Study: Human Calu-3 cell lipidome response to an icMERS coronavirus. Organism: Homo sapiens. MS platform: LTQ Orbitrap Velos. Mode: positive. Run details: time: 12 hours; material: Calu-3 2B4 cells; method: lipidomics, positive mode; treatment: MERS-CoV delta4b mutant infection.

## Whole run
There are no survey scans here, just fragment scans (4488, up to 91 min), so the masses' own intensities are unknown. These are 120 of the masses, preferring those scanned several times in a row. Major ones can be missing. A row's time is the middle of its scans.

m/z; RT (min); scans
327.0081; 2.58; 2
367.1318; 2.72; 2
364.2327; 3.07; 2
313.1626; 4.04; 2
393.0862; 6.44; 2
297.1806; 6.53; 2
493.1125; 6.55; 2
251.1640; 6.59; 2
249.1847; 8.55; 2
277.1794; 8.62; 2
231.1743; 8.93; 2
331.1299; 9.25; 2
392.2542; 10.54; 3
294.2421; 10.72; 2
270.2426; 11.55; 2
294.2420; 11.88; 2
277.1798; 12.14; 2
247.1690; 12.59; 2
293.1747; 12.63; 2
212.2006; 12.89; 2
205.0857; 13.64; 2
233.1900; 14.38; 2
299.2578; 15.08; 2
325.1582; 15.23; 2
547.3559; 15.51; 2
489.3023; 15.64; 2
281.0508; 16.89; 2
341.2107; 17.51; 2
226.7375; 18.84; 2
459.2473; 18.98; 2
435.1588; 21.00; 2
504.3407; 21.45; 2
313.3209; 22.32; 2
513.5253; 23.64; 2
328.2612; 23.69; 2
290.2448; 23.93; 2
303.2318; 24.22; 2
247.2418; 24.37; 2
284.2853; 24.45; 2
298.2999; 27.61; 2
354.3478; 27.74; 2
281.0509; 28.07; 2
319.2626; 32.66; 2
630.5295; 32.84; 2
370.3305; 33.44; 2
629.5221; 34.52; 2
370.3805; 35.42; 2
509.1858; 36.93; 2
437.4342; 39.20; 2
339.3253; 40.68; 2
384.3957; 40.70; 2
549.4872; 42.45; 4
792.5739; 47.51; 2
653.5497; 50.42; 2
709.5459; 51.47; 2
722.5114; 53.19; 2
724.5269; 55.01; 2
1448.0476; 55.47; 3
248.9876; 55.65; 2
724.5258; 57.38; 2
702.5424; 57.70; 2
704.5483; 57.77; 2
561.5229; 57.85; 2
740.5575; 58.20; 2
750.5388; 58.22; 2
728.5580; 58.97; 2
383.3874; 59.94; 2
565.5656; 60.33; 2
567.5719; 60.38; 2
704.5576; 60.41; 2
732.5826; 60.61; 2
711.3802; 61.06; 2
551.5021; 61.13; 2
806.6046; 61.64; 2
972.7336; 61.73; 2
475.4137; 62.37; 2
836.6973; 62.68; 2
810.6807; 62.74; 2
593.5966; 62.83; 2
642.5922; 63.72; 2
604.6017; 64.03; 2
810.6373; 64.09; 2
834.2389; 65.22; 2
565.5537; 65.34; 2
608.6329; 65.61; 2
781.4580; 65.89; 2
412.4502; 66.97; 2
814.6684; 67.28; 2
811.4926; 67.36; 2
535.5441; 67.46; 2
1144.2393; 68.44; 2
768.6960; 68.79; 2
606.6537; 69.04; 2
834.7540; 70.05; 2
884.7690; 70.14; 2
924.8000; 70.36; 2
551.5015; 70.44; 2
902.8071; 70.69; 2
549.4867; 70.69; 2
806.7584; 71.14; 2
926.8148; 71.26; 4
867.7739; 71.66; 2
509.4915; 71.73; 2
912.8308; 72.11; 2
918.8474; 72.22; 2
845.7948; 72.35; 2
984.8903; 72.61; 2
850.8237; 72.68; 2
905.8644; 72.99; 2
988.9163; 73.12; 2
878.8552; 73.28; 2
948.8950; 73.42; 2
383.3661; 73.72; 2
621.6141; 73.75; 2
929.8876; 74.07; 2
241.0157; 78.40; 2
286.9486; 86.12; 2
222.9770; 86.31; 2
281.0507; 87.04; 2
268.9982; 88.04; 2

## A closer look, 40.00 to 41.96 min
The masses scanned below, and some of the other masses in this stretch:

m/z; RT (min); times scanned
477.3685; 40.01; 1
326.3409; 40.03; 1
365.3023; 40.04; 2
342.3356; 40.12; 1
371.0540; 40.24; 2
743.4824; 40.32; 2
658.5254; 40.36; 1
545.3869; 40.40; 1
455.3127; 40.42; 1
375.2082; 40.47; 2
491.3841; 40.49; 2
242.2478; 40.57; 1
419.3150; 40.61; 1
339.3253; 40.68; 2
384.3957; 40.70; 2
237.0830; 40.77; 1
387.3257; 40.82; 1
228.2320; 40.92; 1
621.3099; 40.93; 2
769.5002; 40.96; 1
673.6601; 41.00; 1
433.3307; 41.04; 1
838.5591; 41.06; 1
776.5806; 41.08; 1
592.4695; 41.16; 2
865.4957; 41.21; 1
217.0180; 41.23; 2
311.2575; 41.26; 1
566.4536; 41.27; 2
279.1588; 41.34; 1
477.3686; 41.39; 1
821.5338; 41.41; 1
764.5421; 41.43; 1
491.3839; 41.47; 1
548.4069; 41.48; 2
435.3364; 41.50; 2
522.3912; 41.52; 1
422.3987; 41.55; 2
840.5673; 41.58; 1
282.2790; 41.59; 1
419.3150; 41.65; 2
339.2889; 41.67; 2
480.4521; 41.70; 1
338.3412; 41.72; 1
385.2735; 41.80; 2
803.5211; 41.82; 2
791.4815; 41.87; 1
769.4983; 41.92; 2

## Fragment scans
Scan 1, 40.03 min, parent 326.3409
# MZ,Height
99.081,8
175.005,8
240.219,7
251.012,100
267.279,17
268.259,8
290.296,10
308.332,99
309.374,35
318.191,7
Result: Mass differences fit H2O to 308.332. By mass alone: 99.081 C6H11O+. No confident formula. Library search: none.

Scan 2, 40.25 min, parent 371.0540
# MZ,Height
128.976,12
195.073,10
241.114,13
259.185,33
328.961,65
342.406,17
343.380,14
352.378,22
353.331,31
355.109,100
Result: Likely metal adduct ion. This scan alone may not settle the call.

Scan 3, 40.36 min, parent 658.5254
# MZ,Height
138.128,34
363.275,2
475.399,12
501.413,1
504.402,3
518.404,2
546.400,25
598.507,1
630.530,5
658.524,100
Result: Mass differences fit CO to 630.530. Formula candidates: C37H72NO8+ 0.74. If right, neutral C37H71NO8, [M+H]+. Under C37H72NO8+: fragments: 630.530 C36H72NO7+, 546.400 C29H56NO8+, 518.404 C28H56NO7+, 475.399 C27H55O6+, 363.275 C19H39O6+, 138.128 C9H16N+. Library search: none.

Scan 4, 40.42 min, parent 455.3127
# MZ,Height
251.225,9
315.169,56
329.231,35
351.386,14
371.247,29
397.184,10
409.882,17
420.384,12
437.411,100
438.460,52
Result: Tentative composition C27H44NaO4+. This scan alone may not settle the call.

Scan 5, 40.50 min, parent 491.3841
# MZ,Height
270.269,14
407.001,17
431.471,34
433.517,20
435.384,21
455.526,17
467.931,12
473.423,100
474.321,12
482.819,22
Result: Tentative composition C29H51N2O4+. This scan alone may not settle the call.

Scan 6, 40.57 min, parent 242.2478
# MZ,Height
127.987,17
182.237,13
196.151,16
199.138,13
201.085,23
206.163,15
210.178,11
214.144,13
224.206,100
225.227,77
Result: No confident formula. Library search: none.

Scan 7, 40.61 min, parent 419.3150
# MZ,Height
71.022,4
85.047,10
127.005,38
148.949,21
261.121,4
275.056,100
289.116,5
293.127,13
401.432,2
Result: The ion is C26H43O4+. This scan alone may not settle the call. Some main peaks are unassigned, so the spectrum may be mixed.

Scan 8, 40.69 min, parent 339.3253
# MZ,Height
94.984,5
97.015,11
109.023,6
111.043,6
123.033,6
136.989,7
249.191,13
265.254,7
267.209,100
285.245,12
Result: Tentative composition C22H43O2+. Some main peaks are unassigned, so the spectrum may be mixed.

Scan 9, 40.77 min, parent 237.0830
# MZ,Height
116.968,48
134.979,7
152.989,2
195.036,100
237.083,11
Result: Likely inorganic or metal-containing ion.

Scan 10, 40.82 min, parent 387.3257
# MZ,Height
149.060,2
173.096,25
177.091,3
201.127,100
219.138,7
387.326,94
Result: Tentative composition C26H43O2+.
Peak assignments:
  173.096 C12H13O+
  201.127 C14H17O+
  219.138 C14H19O2+
  387.326 precursor

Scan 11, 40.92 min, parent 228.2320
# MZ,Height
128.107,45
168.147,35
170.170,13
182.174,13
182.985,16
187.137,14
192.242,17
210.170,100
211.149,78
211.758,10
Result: Tentative composition C14H30NO+. Some main peaks are unassigned, so the spectrum may be mixed.

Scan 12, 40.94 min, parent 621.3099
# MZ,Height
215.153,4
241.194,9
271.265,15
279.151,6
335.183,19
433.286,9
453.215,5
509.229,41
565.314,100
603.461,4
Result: The ion is C33H51O7P2+. This scan alone may not settle the call. Some main peaks are unassigned, so the spectrum may be mixed.

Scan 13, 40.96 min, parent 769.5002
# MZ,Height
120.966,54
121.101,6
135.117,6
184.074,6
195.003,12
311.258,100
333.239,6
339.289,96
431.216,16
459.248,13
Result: Tentative composition C40H75NaO10P+. Class: Glycerophospholipids.
Peak assignments:
  121.101 C9H13+
  135.117 C10H15+
  195.003 C3H9NaO6P+
  311.258 C19H35O3+
  333.239 C19H34NaO3+
  339.289 C21H39O3+
  431.216 C19H37NaO7P+
  459.248 C21H41NaO7P+

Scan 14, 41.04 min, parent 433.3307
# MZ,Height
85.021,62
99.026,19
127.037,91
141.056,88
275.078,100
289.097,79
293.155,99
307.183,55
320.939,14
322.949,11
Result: Tentative composition C27H45O4+. This scan alone may not settle the call. Some main peaks are unassigned, so the spectrum may be mixed.

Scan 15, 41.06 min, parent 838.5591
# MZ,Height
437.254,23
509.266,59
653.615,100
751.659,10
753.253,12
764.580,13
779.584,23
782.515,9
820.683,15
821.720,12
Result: Tentative composition C46H81NO10P+.

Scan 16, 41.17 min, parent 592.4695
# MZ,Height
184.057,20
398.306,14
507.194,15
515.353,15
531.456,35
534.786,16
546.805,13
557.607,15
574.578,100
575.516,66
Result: The ion is C32H67NO6P+. This scan alone may not settle the call.

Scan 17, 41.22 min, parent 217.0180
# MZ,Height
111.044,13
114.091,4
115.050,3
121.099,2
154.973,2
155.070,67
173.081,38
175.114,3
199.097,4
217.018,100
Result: By mass alone: 111.044 C6H7O2+. No confident formula. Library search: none.

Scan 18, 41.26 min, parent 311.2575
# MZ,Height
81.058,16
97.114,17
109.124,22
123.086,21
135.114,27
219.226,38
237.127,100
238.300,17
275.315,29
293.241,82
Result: Tentative composition C19H35O3+. This scan alone may not settle the call. Some main peaks are unassigned, so the spectrum may be mixed.

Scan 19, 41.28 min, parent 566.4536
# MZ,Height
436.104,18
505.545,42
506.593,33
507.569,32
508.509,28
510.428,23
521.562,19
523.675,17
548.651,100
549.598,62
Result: The ion is C30H65NO6P+. This scan alone may not settle the call. Some main peaks are unassigned, so the spectrum may be mixed.

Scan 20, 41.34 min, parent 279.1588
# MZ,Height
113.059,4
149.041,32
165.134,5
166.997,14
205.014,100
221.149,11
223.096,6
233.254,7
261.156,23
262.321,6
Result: The ion is C16H23O4+. This scan alone may not settle the call. Some main peaks are unassigned, so the spectrum may be mixed.

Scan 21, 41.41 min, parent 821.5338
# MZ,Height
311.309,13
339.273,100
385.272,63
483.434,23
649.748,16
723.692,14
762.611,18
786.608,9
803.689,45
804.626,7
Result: Tentative composition C46H78O10P+. This scan alone may not settle the call. Some main peaks are unassigned, so the spectrum may be mixed.

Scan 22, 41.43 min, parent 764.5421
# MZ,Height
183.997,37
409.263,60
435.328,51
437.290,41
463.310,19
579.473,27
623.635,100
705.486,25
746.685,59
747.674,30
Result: Tentative composition C40H79NO10P+. This scan alone may not settle the call. Some main peaks are unassigned, so the spectrum may be mixed.

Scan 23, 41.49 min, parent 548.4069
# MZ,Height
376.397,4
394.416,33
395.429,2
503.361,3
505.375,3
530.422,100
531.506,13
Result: Tentative composition C29H59NO6P+. This scan alone may not settle the call. Some main peaks are unassigned, so the spectrum may be mixed.

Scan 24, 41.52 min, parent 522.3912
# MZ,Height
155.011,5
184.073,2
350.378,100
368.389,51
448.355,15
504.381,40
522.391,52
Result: Tentatively the lipid LPE O-22:1 (C27H56NO6P, [M+H]+).
Peak assignments:
  155.011 C3H8O5P+
  350.378 C24H48N+
  368.389 C24H50NO+
  448.355 C24H51NO4P+ loss of C3H6O2
  504.381 C27H55NO5P+ loss of H2O
  522.391 precursor

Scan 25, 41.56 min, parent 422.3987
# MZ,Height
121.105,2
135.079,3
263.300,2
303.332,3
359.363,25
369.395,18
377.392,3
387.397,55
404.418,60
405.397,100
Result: Tentative composition C27H52NO2+. This scan alone may not settle the call. Some main peaks are unassigned, so the spectrum may be mixed.

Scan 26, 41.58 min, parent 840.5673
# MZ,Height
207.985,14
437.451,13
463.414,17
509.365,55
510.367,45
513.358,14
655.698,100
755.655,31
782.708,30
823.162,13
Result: Tentative composition C46H81NO10P+. The selected precursor is its M+2 isotope peak.

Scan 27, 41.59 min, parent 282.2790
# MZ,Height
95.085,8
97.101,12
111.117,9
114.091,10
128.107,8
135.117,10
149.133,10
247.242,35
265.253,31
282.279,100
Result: Tentatively the lipid FA 18:1 amide (C18H35NO, [M+H]+).
Peak assignments:
  95.085 C7H11+
  97.101 C7H13+
  111.117 C8H15+
  114.091 C6H12NO+
  128.107 C7H14NO+
  135.117 C10H15+
  149.133 C11H17+
  247.242 C18H31+ loss of H2O + NH3
  265.253 C18H33O+ loss of NH3
  282.279 precursor

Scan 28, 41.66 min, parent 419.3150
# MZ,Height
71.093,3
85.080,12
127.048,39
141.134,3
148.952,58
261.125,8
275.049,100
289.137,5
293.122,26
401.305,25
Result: The ion is C26H43O4+. This scan alone may not settle the call. Some main peaks are unassigned, so the spectrum may be mixed.

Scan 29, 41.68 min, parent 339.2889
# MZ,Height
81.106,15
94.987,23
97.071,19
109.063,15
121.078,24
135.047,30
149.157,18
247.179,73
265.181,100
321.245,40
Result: The ion is C21H39O3+. This scan alone may not settle the call.

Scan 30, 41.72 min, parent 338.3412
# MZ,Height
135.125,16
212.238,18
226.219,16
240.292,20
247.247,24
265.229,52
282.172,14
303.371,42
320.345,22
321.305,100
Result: Tentative composition C22H44NO+. This scan alone may not settle the call.

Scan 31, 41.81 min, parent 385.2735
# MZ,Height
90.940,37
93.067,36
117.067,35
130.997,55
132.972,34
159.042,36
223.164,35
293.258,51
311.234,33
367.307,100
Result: The ion is C25H37O3+. This scan alone may not settle the call. Some main peaks are unassigned, so the spectrum may be mixed.

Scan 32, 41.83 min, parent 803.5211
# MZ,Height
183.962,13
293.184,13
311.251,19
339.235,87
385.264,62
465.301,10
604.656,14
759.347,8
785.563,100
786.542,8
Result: Tentative composition C46H76O9P+. This ion alone may not settle the call.

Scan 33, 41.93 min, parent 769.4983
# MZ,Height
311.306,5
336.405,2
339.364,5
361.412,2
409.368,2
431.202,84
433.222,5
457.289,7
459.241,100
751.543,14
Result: Tentative composition C40H75NaO10P+. This ion alone may not settle the call. Some main peaks are unassigned, so the spectrum may be mixed.

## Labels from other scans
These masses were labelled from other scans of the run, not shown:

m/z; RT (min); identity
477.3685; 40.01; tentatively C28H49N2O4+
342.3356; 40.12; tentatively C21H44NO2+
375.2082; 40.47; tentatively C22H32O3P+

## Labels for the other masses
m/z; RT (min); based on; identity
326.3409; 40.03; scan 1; unassigned
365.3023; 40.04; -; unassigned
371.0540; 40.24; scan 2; probably a metal adduct ion
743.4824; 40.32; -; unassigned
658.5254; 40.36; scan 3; unassigned
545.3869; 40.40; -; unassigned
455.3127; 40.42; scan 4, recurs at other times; tentatively C27H44NaO4+ (perhaps background, or a peak's tail)
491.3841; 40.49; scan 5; tentatively C29H51N2O4+
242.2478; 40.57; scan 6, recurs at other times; unassigned (perhaps background, or a peak's tail)
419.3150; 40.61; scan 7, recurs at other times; probably C26H43O4+ (the spectrum may be mixed) (perhaps background, or a peak's tail)
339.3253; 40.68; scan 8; tentatively C22H43O2+ (the spectrum may be mixed)
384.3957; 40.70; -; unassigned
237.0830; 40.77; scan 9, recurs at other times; probably an inorganic or metal-containing ion (perhaps background, or a peak's tail)
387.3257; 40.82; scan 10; tentatively C26H43O2+
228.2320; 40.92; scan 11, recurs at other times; tentatively C14H30NO+ (the spectrum may be mixed) (perhaps background, or a peak's tail)
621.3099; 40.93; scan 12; probably C33H51O7P2+ (the spectrum may be mixed)
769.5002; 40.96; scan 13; tentatively C40H75NaO10P+
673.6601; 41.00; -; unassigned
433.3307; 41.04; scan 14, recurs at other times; tentatively C27H45O4+ (the spectrum may be mixed) (perhaps background, or a peak's tail)
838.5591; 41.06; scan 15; tentatively C46H81NO10P+
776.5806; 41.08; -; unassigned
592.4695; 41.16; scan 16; probably C32H67NO6P+
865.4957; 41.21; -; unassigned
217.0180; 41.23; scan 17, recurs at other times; unassigned (perhaps background, or a peak's tail)
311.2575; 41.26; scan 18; tentatively C19H35O3+ (the spectrum may be mixed)
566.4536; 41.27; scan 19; probably C30H65NO6P+ (the spectrum may be mixed)
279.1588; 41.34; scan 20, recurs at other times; probably C16H23O4+ (the spectrum may be mixed) (perhaps background, or a peak's tail)
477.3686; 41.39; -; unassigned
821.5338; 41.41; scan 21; tentatively C46H78O10P+ (the spectrum may be mixed)
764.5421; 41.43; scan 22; tentatively C40H79NO10P+ (the spectrum may be mixed)
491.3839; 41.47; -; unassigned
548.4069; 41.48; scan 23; tentatively C29H59NO6P+ (the spectrum may be mixed)
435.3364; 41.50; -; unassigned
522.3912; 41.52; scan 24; tentatively LPE O-22:1, C27H56NO6P [M+H]+
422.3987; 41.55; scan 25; tentatively C27H52NO2+ (the spectrum may be mixed)
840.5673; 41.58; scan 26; perhaps an isotope peak of C46H81NO10P+
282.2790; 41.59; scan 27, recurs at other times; tentatively FA 18:1 amide, C18H35NO [M+H]+, usually a lab contaminant (perhaps background, or a peak's tail)
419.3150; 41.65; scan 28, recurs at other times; probably C26H43O4+ (the spectrum may be mixed) (perhaps background, or a peak's tail)
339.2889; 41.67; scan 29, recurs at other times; probably C21H39O3+ (perhaps background, or a peak's tail)
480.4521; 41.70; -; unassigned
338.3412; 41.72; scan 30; tentatively C22H44NO+
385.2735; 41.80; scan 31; probably C25H37O3+ (the spectrum may be mixed)
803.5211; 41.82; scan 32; tentatively C46H76O9P+
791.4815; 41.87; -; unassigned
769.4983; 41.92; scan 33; tentatively C40H75NaO10P+ (the spectrum may be mixed)